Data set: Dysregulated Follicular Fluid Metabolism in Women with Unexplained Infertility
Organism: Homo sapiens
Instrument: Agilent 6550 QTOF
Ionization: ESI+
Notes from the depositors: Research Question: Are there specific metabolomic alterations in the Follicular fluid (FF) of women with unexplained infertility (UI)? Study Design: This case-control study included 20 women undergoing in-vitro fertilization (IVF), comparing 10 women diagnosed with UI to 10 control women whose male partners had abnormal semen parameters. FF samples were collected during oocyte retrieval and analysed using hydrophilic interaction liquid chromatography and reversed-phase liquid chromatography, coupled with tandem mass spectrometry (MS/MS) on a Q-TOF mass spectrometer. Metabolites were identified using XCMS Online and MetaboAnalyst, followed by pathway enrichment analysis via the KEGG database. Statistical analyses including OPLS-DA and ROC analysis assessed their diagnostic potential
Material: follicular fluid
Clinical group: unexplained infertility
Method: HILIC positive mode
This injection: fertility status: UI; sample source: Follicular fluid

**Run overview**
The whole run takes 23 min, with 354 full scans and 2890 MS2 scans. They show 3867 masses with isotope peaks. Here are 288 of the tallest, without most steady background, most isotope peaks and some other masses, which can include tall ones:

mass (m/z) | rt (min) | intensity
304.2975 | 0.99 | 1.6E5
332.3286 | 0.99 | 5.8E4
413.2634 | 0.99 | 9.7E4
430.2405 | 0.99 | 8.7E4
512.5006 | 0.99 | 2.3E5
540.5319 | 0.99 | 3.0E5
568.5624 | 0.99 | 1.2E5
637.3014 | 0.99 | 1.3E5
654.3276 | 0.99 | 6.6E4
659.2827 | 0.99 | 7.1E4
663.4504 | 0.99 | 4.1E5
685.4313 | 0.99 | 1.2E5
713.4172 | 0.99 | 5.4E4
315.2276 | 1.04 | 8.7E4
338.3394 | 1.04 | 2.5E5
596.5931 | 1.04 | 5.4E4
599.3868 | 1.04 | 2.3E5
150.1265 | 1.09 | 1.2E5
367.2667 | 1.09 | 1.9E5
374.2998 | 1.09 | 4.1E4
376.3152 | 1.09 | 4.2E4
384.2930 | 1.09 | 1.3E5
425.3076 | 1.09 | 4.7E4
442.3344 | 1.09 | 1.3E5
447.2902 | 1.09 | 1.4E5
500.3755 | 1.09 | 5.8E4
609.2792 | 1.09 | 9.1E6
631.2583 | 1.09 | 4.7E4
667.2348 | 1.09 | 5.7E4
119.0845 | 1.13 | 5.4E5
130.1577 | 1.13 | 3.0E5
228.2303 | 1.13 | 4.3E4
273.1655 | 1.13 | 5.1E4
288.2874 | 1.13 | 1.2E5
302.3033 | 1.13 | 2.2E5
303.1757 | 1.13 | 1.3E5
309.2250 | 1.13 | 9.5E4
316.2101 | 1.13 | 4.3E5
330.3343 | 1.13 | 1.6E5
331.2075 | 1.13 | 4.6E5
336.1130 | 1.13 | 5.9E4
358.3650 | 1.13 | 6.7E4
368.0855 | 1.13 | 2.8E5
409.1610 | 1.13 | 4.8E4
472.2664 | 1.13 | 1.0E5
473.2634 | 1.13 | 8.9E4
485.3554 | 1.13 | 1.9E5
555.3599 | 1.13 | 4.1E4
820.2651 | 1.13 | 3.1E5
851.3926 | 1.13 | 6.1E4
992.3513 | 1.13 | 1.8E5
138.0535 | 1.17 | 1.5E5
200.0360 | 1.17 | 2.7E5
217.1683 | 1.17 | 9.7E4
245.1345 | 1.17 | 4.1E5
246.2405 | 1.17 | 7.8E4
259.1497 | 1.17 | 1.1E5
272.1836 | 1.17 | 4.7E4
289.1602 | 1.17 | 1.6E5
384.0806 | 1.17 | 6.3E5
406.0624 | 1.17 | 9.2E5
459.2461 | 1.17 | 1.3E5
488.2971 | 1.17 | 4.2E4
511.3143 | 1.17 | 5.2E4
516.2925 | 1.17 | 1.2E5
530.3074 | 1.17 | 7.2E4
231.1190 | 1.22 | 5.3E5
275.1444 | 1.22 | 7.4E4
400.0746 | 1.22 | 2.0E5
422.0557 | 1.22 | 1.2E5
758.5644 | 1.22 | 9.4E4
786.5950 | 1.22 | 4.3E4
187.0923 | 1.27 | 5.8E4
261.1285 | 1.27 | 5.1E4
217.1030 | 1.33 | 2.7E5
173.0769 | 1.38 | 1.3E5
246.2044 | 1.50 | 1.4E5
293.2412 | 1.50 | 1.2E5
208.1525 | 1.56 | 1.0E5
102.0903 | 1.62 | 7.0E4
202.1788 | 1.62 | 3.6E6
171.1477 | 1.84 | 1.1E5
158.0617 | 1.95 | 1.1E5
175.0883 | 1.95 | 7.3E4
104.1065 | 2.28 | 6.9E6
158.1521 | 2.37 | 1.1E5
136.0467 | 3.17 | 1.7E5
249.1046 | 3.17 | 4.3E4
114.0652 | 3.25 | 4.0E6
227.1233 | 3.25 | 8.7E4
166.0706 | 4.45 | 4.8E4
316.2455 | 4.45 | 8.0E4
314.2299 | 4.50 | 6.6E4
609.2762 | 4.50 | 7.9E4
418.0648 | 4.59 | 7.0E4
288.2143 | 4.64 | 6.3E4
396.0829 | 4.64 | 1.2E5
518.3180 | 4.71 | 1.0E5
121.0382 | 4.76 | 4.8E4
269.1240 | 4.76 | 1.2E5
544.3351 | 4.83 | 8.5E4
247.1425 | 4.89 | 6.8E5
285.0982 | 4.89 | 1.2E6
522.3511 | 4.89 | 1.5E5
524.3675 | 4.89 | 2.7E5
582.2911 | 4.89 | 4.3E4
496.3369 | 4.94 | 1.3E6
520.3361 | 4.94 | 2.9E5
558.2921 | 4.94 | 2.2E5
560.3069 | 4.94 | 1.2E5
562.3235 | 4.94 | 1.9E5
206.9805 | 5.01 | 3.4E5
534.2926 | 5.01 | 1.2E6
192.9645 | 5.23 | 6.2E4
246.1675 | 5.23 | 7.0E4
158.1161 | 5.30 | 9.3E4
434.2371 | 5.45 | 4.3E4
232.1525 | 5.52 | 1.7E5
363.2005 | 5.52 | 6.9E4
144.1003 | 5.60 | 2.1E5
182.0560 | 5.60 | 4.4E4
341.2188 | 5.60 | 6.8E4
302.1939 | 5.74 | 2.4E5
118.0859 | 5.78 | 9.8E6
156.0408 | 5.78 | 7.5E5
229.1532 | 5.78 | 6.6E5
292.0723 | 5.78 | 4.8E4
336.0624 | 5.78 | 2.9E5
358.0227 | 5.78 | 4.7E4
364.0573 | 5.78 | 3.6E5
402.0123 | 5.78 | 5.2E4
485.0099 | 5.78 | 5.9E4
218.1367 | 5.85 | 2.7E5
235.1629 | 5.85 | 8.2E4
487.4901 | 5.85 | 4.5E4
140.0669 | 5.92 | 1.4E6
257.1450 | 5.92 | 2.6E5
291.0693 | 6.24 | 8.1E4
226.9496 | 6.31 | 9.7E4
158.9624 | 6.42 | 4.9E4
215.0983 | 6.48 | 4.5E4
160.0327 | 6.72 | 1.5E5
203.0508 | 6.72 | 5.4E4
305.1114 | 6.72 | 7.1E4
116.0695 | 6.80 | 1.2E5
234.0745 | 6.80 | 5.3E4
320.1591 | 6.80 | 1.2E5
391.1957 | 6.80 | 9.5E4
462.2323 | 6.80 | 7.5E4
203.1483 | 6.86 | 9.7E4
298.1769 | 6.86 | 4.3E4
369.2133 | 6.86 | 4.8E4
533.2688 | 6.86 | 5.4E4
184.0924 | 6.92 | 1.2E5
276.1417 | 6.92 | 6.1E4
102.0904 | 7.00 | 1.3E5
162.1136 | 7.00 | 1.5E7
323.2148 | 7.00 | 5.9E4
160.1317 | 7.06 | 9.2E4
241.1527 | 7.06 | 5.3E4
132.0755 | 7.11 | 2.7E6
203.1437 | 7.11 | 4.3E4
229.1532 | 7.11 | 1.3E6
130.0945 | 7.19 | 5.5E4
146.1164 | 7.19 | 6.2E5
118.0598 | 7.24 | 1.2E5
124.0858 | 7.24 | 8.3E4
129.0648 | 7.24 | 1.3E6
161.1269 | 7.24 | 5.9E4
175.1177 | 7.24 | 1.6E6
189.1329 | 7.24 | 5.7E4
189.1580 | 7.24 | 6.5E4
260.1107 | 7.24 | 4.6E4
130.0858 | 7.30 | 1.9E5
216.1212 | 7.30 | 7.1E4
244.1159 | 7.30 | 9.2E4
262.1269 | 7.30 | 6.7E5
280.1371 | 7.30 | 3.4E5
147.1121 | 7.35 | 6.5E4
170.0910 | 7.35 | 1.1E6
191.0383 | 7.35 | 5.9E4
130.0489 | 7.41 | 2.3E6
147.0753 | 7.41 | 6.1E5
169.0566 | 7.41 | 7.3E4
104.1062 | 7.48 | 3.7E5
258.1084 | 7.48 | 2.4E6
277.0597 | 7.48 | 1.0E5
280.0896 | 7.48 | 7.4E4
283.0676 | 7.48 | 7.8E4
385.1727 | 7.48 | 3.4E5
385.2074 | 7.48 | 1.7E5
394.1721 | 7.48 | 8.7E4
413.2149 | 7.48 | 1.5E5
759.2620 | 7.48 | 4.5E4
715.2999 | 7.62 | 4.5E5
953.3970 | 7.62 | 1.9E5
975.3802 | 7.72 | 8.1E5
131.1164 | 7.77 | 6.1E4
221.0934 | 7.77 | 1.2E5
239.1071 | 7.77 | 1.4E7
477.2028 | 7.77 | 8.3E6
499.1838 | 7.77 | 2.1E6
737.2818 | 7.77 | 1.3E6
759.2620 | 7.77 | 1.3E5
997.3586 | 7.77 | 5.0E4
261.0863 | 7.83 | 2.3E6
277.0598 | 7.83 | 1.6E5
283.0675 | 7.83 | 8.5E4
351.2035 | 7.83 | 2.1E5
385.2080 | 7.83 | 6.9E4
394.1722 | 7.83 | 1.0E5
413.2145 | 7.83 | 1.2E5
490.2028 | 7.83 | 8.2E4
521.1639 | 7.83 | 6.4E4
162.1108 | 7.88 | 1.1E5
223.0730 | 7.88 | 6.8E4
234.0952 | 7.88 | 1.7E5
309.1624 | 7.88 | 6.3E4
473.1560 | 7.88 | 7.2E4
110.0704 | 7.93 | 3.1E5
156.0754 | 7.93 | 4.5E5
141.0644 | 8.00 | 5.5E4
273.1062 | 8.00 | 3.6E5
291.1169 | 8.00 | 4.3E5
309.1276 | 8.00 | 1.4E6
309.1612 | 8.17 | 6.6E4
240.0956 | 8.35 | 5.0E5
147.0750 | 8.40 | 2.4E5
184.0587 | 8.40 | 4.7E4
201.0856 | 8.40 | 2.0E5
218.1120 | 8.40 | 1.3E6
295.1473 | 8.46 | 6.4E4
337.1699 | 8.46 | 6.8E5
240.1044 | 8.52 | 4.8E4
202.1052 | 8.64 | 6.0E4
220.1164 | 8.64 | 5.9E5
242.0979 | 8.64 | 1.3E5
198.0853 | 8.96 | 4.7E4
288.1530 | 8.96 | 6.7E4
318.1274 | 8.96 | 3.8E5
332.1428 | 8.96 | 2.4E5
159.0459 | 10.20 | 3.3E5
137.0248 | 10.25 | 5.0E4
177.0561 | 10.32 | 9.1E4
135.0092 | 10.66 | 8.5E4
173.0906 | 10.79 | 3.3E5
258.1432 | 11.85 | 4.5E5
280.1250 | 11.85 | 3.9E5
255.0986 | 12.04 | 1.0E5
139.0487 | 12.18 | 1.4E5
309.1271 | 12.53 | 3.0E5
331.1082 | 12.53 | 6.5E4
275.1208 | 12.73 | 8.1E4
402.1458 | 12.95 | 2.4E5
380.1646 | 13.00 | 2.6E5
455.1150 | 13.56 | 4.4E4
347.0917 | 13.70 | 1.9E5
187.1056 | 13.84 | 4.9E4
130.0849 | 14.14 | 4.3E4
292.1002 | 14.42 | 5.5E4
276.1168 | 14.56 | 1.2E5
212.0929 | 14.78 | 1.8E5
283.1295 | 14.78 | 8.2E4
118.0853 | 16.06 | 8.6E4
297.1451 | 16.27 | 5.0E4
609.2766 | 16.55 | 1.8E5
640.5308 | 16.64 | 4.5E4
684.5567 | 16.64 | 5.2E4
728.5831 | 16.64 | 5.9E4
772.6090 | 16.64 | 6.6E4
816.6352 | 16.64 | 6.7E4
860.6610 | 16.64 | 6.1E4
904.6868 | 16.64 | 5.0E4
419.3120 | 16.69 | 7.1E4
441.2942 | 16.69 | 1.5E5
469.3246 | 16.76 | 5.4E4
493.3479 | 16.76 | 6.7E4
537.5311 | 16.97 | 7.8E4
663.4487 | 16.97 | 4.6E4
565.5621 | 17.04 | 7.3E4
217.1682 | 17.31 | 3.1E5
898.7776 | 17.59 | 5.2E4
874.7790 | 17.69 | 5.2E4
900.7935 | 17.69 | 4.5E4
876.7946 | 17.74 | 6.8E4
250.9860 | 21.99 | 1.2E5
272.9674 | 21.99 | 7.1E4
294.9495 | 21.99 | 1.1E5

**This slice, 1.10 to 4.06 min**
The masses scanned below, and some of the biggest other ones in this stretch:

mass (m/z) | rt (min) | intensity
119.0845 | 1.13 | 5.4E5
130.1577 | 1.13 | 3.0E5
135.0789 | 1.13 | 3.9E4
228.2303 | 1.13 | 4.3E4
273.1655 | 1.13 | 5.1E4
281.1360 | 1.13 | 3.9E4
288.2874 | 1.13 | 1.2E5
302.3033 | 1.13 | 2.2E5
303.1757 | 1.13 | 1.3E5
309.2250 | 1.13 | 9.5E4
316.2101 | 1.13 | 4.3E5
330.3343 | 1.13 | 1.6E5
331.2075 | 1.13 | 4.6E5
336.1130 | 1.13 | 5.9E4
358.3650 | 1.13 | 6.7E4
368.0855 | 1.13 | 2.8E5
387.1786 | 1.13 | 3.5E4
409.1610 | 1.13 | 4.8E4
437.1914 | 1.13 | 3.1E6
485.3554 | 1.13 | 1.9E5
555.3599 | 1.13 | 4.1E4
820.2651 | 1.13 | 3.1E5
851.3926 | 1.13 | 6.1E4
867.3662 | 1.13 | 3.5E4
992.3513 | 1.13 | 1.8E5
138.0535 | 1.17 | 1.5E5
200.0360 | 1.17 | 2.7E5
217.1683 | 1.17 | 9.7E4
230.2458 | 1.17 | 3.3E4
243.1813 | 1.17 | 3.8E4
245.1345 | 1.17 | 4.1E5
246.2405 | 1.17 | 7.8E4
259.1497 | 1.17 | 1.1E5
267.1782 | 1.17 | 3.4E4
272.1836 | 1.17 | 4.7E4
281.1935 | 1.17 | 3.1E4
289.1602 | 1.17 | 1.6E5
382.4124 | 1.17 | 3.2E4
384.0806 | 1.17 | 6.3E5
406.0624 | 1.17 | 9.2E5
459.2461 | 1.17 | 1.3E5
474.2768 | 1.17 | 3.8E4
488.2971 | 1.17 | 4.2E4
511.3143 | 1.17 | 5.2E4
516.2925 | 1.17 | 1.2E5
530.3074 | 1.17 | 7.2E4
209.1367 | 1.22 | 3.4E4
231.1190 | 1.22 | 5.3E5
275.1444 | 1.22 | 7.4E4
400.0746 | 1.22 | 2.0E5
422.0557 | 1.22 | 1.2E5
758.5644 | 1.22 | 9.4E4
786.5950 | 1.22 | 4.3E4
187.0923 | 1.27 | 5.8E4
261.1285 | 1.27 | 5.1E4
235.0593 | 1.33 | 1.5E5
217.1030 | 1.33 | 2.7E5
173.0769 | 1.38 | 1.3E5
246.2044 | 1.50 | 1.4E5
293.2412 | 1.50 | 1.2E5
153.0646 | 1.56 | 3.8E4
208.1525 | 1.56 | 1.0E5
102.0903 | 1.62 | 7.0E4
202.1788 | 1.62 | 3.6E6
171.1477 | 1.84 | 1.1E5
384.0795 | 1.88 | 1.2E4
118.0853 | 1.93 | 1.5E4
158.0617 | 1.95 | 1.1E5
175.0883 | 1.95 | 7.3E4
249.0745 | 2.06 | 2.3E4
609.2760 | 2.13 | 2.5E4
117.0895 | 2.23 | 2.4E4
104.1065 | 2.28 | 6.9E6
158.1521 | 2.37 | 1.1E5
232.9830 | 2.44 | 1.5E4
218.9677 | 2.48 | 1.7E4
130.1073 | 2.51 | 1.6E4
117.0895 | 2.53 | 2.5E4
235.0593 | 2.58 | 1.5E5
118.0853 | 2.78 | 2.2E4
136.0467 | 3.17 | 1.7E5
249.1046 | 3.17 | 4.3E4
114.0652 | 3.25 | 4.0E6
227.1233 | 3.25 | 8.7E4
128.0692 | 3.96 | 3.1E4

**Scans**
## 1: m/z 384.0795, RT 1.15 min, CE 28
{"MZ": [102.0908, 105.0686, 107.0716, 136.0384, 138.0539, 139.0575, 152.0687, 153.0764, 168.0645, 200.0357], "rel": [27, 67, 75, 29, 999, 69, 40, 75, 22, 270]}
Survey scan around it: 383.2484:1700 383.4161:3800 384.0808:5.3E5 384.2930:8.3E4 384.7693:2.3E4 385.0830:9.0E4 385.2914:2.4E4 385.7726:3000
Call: Level 2: Pantoprazole | C16H15F2N3O4S | [M+H]+ | COc1ccnc(CS(=O)c2nc3ccc(OC(F)F)cc3[nH]2)c1OC. Compound class: Organoheterocyclic compounds > Benzimidazoles.
Fragment ions: 200.0357 C8H10NO3S+ loss of C8H6F2N2O; 152.0687 C8H10NO2+; 138.0539 C7H8NO2+

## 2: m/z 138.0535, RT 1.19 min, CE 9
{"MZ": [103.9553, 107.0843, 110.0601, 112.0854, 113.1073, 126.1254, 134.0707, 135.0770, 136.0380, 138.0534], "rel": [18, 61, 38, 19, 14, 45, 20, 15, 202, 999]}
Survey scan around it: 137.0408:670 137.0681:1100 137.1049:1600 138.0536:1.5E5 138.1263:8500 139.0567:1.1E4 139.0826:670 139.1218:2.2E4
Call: Appears at about the same time as scan 1, which has this ion among its fragments, so it may be a piece broken off in the ion source. Without that clue: Ion formula C7H8NO2+; adduct and structure open.

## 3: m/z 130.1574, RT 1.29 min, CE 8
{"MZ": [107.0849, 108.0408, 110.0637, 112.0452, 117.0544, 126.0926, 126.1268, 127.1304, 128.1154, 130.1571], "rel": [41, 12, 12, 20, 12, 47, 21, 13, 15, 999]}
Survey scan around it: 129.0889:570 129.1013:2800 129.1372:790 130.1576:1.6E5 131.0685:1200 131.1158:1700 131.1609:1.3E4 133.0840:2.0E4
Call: No formula scored well. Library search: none.

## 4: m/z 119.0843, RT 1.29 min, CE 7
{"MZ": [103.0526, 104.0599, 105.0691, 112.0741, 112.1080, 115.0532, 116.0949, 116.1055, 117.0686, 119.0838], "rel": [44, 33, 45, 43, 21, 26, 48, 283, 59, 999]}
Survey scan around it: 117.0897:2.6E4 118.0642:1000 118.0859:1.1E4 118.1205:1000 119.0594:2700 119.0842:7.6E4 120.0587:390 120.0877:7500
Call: Ion formula C9H11+; adduct and structure open. A better scan would help confirm this.

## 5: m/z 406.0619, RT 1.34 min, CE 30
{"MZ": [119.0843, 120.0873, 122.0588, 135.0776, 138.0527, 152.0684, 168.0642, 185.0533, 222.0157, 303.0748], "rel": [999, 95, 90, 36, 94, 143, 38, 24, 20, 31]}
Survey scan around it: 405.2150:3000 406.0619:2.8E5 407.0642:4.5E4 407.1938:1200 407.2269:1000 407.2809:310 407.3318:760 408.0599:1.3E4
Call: Appears at about the same time as scan 1, and the two masses fit one molecule, C16H15F2N3O4S, as [M+H]+ there and [M+Na]+ here. [M+Na]+ of C16H15F2N3O4S, probably Pantoprazole, COc1ccnc(CS(=O)c2nc3cc(OC(F)F)ccc3[nH]2)c1OC. (p = 0.86). Likely class: Benzimidazoles. This ion alone may not settle the call.
Fragment ions: 152.0684 C8H10NO2+; 122.0588 C7H8NO+; 119.0843 C9H11+

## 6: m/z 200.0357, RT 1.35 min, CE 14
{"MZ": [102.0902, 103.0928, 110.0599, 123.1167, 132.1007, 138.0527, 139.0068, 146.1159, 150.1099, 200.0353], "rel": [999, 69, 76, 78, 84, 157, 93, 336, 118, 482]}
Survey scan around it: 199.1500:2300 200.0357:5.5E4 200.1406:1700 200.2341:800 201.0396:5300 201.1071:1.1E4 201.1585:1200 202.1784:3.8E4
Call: This mass peaks at the same time as that of scan 1, which has this ion among its fragments, so it may be a piece broken off in the ion source. Going by this scan only: Ion formula C8H10NO3S+; adduct and structure open. A better scan would help confirm this. Much of the strong signal is not assigned to this ion.

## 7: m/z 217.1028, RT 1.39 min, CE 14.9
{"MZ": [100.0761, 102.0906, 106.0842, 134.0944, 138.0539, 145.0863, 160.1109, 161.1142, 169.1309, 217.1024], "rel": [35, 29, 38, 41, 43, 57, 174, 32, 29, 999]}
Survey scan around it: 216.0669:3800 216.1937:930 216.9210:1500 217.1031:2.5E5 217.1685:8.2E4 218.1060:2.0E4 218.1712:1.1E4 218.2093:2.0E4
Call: No formula scored well. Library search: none.

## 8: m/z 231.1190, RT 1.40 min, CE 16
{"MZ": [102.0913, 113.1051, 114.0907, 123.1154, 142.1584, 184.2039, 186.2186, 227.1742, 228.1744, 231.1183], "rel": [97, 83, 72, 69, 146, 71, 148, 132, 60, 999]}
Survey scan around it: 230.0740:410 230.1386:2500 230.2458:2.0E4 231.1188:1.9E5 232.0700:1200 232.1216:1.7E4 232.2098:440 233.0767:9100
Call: No formula scored well. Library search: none.

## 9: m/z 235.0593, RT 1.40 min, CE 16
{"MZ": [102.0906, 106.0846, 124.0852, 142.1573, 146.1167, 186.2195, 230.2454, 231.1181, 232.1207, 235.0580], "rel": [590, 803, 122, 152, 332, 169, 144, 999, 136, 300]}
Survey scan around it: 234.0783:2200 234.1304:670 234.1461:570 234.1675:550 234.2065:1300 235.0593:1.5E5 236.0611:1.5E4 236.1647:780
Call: Fragments with one fitting formula: 124.0852 C6H10N3+, 106.0846 C4H12NO2+. No formula scored well. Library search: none.

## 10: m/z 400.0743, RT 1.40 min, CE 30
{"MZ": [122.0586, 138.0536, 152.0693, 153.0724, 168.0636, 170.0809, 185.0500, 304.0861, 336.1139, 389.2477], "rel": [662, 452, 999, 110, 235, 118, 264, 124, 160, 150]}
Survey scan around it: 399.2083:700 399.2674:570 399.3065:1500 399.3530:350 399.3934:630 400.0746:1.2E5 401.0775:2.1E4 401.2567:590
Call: [M+H]+ of C16H15F2N3O5S; a weak lead is COc1ccnc(CS(=O)(=O)c2nc3ccc(OC(F)F)cc3[nH]2)c1OC or something close to it. (p = 0.53). Likely class: Benzimidazoles.
Structure candidates for C16H15F2N3O5S [M+H]+, most likely first: COc1ccnc(CS(=O)(=O)c2nc3ccc(OC(F)F)cc3[nH]2)c1OC (44%); not listed (56%)
Fragment ions: 336.1139 C16H16F2N3O3+ loss of O2S; 304.0861 C15H12F2N3O2+ loss of CH4O3S; 152.0693 C8H10NO2+; 138.0536 C7H8NO2+; 122.0586 C7H8NO+

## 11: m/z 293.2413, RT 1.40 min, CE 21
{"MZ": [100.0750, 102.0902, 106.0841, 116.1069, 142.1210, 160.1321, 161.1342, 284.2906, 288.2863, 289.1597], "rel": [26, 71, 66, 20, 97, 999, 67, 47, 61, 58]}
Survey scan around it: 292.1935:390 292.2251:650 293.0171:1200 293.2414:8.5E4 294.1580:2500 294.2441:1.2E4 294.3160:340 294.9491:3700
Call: Tentatively Edetol, CC(O)CN(CCN(CC(C)O)CC(C)O)CC(C)O (C14H32N2O4, [M+H]+). A better scan would help confirm this. (p = 0.54).
Structure candidates for C14H32N2O4 [M+H]+, most likely first: Edetol, CC(O)CN(CCN(CC(C)O)CC(C)O)CC(C)O (54%); not listed (46%)
Fragment ions: 160.1321 C8H18NO2+ loss of C6H15NO2; 142.1210 C8H16NO+; 102.0902 C5H12NO+ loss of C9H21NO3

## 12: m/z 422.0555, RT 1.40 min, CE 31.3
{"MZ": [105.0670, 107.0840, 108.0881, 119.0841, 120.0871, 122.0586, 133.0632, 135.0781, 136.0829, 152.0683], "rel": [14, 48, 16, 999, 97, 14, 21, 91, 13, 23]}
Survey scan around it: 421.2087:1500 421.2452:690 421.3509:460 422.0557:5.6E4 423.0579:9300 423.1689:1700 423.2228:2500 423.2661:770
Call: Elutes with scan 10, and the two masses fit one molecule, C16H15F2N3O5S, as [M+H]+ there and [M+Na]+ here. [M+Na]+ of C16H15F2N3O5S, probably COc1ccnc(CS(=O)(=O)c2nc3ccc(OC(F)F)cc3[nH]2)c1OC. (p = 0.72). Likely class: Benzimidazoles. This ion alone may not settle the call.
Fragment ions: 119.0841 C9H11+; 107.0840 C8H11+

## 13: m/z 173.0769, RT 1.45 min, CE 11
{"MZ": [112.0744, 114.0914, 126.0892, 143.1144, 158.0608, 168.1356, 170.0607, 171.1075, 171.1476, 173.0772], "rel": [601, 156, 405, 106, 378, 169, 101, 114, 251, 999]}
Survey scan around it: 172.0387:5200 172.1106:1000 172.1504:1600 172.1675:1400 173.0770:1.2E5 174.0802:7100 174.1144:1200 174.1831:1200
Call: No formula scored well. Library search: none.

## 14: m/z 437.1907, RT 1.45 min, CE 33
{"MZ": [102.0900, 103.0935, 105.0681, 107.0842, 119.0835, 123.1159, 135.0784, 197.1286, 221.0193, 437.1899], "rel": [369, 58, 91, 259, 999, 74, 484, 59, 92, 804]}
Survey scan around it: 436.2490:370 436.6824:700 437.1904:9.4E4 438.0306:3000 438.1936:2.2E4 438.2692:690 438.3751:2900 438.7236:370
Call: Best ion formula, uncertain: C24H30NaO6+.

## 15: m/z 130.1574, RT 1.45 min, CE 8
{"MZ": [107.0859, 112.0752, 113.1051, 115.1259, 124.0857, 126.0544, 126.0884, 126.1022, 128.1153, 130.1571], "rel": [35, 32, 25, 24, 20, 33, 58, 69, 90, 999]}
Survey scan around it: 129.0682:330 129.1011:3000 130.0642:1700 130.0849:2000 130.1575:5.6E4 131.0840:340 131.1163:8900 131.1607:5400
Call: No formula scored well. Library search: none.

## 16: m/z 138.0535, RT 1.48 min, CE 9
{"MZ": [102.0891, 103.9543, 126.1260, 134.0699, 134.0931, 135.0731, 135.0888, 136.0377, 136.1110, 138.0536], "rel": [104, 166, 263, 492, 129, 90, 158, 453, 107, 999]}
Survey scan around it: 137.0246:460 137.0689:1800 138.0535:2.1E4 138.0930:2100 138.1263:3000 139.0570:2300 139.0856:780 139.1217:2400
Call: This mass peaks at the same time as that of scan 1, which has this ion among its fragments, so it may be a piece broken off in the ion source. Going by this scan only: Best ion formula, uncertain: C7H8NO2+. Much of the strong signal is not assigned to this ion.

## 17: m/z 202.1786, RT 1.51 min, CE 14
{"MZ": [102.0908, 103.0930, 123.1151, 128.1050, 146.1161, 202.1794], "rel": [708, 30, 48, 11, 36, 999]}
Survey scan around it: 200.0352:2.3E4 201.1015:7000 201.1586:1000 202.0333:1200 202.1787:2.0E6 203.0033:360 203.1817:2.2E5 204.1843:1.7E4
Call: [M+H]+ of C11H23NO2, probably 4-Hydroxy-1-(2-hydroxyethyl)-2,2,6,6-tetramethylpiperidine, CC1(C)CC(O)CC(C)(C)N1CCO. (p = 0.71). Likely class: Piperidines.
Structure candidates for C11H23NO2 [M+H]+, most likely first: 4-Hydroxy-1-(2-hydroxyethyl)-2,2,6,6-tetramethylpiperidine, CC1(C)CC(O)CC(C)(C)N1CCO (71%); 1-(2-hydroxyethyl)-2,2,5,6-tetramethylpiperidin-4-ol, CC1C(O)CC(C)(C)N(CCO)C1C (3%); not listed (26%)
Fragment ions: 202.1794 C11H24NO2+ (precursor); 146.1161 C7H16NO2+ loss of C4H8; 123.1151 C9H15+; 102.0908 C5H12NO+ loss of C6H12O

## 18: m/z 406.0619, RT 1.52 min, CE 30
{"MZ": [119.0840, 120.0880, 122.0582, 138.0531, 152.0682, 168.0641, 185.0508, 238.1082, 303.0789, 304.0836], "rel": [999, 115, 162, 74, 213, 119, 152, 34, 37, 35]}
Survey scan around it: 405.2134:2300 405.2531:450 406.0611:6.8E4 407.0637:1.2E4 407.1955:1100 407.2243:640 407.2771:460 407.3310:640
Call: This mass peaks at the same time as that of scan 1, and together they fit one molecule, C16H15F2N3O4S, as [M+H]+ there and [M+Na]+ here. [M+Na]+ of C16H15F2N3O4S, probably Pantoprazole, COc1ccnc(CS(=O)c2nc3cc(OC(F)F)ccc3[nH]2)c1OC. (p = 0.86). Likely class: Benzimidazoles. This ion alone may not settle the call.
Fragment ions: 138.0531 C7H8NO2+; 122.0582 C7H8NO+; 119.0840 C9H11+

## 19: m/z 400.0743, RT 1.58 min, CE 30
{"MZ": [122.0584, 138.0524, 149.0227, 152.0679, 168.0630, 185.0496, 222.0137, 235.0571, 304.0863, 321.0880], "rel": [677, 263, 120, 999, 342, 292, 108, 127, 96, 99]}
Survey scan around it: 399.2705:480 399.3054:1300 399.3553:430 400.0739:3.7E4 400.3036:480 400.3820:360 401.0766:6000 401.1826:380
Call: Appears at about the same time as scan 12, and the two masses fit one molecule, C16H15F2N3O5S, as [M+Na]+ there and [M+H]+ here. The ion is then C16H16F2N3O5S+.

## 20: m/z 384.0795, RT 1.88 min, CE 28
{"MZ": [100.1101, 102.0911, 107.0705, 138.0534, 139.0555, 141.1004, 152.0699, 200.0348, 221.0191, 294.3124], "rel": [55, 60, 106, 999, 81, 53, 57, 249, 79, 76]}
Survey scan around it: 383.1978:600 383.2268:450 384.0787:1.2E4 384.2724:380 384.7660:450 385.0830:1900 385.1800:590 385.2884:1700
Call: [M+H]+ of C16H15F2N3O4S, probably Pantoprazole, COc1ccnc(CS(=O)c2nc3cc(OC(F)F)ccc3[nH]2)c1OC. (p = 0.77). Likely class: Benzimidazoles.
Structure candidates for C16H15F2N3O4S [M+H]+, most likely first: Pantoprazole, COc1ccnc(CS(=O)c2nc3cc(OC(F)F)ccc3[nH]2)c1OC (77%); COc1ccnc(CS(=O)c2nc3ccccc3n2OC(F)F)c1OC (5%); COc1ccnc(CS(=O)c2nc3ccc(C(O)(F)F)cc3[nH]2)c1OC (4%); not listed (14%)
Fragment ions: 141.1004 C7H13N2O+; 138.0534 C7H8NO2+; 102.0911 C5H12NO+

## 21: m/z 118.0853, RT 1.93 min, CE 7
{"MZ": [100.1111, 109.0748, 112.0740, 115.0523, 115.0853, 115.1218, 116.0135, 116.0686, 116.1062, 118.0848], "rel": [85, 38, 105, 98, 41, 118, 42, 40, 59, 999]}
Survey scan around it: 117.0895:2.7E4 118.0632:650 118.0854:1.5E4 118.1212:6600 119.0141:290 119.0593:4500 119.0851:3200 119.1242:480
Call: Best ion formula, uncertain: C5H12NO2+.

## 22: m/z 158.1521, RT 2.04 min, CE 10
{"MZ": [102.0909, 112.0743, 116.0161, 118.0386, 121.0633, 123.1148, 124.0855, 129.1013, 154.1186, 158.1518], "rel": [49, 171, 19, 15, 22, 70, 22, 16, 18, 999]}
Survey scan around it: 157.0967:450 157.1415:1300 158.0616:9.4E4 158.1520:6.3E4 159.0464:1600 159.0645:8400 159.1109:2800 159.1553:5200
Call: Best ion formula, uncertain: C9H20NO+. A better scan would help confirm this. The spectrum may be mixed.

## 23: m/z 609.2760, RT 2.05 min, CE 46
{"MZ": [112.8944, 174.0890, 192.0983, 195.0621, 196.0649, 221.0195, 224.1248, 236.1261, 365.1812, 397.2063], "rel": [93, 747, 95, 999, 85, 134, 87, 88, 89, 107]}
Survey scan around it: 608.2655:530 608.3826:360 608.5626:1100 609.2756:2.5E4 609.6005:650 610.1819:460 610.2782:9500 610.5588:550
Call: Ion formula C33H41N2O9+; adduct and structure open.

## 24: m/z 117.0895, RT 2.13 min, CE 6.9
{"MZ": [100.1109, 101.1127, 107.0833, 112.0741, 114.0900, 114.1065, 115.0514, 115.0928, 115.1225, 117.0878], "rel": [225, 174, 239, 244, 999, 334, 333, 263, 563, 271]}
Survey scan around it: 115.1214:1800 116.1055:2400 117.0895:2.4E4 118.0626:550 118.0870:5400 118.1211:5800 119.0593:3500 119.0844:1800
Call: No formula scored well. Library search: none.

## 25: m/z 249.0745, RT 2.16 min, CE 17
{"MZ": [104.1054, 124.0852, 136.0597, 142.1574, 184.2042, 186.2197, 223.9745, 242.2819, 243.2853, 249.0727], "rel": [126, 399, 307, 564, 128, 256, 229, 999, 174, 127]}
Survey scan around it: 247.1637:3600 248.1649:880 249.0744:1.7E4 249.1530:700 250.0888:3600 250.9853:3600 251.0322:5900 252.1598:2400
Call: Fragments with one fitting formula: 124.0852 C6H10N3+, 104.1054 C5H14NO+. No formula scored well. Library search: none.

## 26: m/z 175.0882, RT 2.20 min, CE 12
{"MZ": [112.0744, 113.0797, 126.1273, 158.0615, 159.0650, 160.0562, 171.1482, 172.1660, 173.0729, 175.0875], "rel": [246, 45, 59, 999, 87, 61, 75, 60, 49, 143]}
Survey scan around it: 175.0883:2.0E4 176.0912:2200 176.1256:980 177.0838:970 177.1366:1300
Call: Precursor loses NH3 to 158.0615. Formula candidates: C7H15N2OS+ 0.34. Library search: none.

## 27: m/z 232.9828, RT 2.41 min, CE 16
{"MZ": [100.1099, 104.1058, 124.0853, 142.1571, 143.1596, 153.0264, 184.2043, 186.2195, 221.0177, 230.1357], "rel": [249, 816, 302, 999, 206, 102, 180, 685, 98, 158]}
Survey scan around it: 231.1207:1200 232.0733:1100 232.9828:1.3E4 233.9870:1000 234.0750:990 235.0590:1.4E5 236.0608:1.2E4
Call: Precursor loses SO3 to 153.0264. No formula scored well. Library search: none.

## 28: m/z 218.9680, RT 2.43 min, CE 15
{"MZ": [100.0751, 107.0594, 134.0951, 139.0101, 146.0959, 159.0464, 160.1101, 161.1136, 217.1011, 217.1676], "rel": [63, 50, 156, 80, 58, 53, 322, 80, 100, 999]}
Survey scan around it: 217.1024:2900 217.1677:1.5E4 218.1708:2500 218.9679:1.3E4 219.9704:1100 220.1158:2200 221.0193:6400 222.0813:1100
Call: No formula scored well. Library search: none.

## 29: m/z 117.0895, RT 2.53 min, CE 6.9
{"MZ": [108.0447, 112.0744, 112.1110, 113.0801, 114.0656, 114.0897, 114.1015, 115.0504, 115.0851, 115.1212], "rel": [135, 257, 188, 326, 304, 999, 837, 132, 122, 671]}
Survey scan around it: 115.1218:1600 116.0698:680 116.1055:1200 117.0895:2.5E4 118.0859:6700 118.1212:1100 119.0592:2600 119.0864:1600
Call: Best ion formula, uncertain: C6H13O2+. Possibly formed in the source. Much of the strong signal is not assigned to this ion.

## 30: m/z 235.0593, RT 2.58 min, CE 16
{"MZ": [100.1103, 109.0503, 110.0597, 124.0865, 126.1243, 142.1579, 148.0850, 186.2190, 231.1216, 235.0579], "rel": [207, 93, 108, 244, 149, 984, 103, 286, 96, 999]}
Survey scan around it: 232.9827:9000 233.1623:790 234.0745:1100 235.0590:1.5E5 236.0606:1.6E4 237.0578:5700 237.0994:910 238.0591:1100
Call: No formula scored well. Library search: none.

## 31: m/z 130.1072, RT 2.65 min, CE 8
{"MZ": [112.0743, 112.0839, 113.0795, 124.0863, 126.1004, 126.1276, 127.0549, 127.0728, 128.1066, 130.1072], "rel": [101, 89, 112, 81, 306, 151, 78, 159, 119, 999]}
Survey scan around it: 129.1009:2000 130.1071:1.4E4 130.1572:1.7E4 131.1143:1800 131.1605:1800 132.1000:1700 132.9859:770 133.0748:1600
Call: Best ion formula, uncertain: C4H12N5+. A better scan would help confirm this. The spectrum may be mixed.

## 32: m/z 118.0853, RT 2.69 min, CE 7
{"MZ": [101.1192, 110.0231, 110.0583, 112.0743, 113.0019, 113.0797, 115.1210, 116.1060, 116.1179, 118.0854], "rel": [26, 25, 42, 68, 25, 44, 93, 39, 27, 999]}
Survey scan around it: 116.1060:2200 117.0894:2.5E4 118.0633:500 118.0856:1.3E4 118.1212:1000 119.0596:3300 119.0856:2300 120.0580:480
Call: Best ion formula, uncertain: C5H12NO2+.

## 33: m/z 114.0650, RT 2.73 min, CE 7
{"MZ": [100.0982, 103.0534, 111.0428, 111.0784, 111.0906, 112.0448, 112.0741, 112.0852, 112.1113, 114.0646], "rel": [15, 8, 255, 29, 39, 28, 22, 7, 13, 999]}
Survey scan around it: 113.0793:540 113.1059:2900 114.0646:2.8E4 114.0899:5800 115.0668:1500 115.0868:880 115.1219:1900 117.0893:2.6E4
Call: No formula scored well. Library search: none.

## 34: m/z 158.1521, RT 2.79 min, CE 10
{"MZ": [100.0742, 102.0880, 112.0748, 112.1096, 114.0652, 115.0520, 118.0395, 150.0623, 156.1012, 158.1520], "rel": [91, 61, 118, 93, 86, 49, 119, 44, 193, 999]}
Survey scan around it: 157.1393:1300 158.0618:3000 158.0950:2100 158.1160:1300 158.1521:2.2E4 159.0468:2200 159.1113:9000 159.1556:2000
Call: Precursor loses C2H6O to 112.1096. No formula scored well. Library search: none.

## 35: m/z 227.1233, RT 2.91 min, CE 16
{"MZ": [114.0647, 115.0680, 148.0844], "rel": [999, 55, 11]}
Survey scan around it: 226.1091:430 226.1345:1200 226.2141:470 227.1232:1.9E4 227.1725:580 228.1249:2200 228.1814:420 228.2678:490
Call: Best ion formula, uncertain: C8H15N6O2+. (p = 0.62).
Fragment ions: 114.0647 C4H8N3O+ loss of C4H7N3O

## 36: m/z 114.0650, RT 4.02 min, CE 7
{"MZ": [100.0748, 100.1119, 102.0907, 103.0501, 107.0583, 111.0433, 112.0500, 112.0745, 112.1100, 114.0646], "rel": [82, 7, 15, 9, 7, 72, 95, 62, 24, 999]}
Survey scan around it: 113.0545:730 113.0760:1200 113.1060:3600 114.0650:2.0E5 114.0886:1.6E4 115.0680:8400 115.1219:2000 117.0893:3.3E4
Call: No formula scored well. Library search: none.

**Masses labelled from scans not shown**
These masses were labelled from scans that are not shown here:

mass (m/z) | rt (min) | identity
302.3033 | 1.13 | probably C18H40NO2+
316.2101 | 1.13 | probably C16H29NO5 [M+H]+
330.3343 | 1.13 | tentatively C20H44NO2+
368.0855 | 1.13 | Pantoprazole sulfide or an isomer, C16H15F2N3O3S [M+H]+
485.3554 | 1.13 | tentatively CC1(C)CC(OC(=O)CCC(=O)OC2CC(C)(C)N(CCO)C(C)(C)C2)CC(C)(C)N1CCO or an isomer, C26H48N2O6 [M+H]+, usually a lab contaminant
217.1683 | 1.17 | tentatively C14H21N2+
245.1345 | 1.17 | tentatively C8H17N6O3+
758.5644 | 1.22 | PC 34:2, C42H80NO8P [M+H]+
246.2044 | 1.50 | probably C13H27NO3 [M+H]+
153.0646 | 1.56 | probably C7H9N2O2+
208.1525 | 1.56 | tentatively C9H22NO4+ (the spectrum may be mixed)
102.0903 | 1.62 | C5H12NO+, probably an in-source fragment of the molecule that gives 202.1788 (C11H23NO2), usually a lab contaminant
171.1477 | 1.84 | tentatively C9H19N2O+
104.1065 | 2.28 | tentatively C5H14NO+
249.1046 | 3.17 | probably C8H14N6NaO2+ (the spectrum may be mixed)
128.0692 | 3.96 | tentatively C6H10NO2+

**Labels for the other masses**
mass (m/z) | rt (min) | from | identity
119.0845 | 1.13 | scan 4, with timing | C9H11+, probably an in-source fragment of the molecule that gives 406.0624 (likely Pantoprazole)
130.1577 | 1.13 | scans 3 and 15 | unlabelled
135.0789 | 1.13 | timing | probably an in-source fragment of the molecule that gives 437.1914 (tentatively C24H30O6)
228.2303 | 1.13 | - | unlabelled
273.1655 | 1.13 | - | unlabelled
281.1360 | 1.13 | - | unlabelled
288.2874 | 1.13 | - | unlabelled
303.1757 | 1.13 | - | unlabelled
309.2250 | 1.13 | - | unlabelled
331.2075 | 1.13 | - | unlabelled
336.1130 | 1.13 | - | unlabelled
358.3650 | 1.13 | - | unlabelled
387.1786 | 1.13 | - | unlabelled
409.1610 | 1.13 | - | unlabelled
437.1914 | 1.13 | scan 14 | tentatively C24H30NaO6+, which with 851.3926, 867.3662 and 135.0789 fits [M+Na]+ of C24H30O6
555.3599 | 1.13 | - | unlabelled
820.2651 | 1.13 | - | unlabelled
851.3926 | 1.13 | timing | probably [2M+Na]+ of the molecule that gives 437.1914 (tentatively C24H30O6)
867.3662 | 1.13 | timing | probably [2M+K]+ of the molecule that gives 437.1914 (tentatively C24H30O6)
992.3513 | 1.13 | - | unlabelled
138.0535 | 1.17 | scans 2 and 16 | probably C7H8NO2+
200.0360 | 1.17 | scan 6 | probably C8H10NO3S+ (the spectrum may be mixed)
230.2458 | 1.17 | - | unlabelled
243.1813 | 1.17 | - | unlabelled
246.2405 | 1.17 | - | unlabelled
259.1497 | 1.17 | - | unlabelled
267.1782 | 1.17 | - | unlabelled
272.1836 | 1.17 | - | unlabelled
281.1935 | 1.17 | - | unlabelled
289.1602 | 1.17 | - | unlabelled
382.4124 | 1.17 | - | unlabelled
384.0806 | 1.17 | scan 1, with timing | probably [M+H]+ of the molecule that gives 406.0624 (likely Pantoprazole)
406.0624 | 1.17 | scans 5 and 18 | likely Pantoprazole, C16H15F2N3O4S [M+Na]+
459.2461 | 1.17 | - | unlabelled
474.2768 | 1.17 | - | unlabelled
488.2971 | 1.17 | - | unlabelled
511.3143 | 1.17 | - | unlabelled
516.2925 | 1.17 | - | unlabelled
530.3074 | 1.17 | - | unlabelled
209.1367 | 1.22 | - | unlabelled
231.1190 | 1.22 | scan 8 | unlabelled
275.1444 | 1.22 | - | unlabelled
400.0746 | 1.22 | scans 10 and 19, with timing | probably [M+H]+ of the molecule that gives 422.0557 (C16H15F2N3O5S)
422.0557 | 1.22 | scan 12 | likely COc1ccnc(CS(=O)(=O)c2nc3ccc(OC(F)F)cc3[nH]2)c1OC, C16H15F2N3O5S [M+Na]+
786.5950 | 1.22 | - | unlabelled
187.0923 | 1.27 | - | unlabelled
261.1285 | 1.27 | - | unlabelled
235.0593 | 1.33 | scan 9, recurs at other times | unlabelled (perhaps background, or a peak's tail)
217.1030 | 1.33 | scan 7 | unlabelled
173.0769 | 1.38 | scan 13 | unlabelled
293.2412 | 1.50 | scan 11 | tentatively Edetol, C14H32N2O4 [M+H]+, usually a lab contaminant
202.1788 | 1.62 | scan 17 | likely 4-Hydroxy-1-(2-hydroxyethyl)-2,2,6,6-tetramethylpiperidine, C11H23NO2 [M+H]+, usually a lab contaminant
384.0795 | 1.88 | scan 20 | likely Pantoprazole, C16H15F2N3O4S [M+H]+
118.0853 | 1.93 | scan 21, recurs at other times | tentatively C5H12NO2+ (perhaps background, or a peak's tail)
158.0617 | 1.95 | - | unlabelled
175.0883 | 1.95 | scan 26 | unlabelled
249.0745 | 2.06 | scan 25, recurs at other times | unlabelled (perhaps background, or a peak's tail)
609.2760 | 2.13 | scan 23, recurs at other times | probably C33H41N2O9+ (perhaps background, or a peak's tail)
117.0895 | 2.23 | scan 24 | unlabelled
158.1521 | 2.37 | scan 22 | tentatively C9H20NO+ (the spectrum may be mixed)
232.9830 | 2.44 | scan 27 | unlabelled
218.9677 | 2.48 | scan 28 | unlabelled
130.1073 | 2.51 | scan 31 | tentatively C4H12N5+ (the spectrum may be mixed)
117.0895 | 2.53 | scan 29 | tentatively C6H13O2+ (the spectrum may be mixed)
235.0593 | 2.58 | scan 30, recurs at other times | unlabelled (perhaps background, or a peak's tail)
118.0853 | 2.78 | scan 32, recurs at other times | tentatively C5H12NO2+ (perhaps background, or a peak's tail)
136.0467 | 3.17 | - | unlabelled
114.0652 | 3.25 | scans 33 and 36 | unlabelled
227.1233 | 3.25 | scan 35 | tentatively C8H15N6O2+

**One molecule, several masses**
- At 1.13 min, 4 masses probably come from one molecule, C24H30O6: 437.1914 [M+Na]+, 851.3926 [2M+Na]+, 867.3662 [2M+K]+ and 135.0789 fragment.
- At 1.17 min, 3 masses probably come from one molecule, likely Pantoprazole (C16H15F2N3O4S): 406.0624 [M+Na]+, 384.0806 [M+H]+ and 119.0845 fragment.
- At 1.22 min, 2 masses probably come from one molecule, likely COc1ccnc(CS(=O)(=O)c2nc3ccc(OC(F)F)cc3[nH]2)c1OC (C16H15F2N3O5S): 422.0557 [M+Na]+ and 400.0746 [M+H]+.
- At 1.62 min, 2 masses probably come from one molecule, likely 4-Hydroxy-1-(2-hydroxyethyl)-2,2,6,6-tetramethylpiperidine (C11H23NO2), usually a lab contaminant: 202.1788 [M+H]+ and 102.0903 fragment.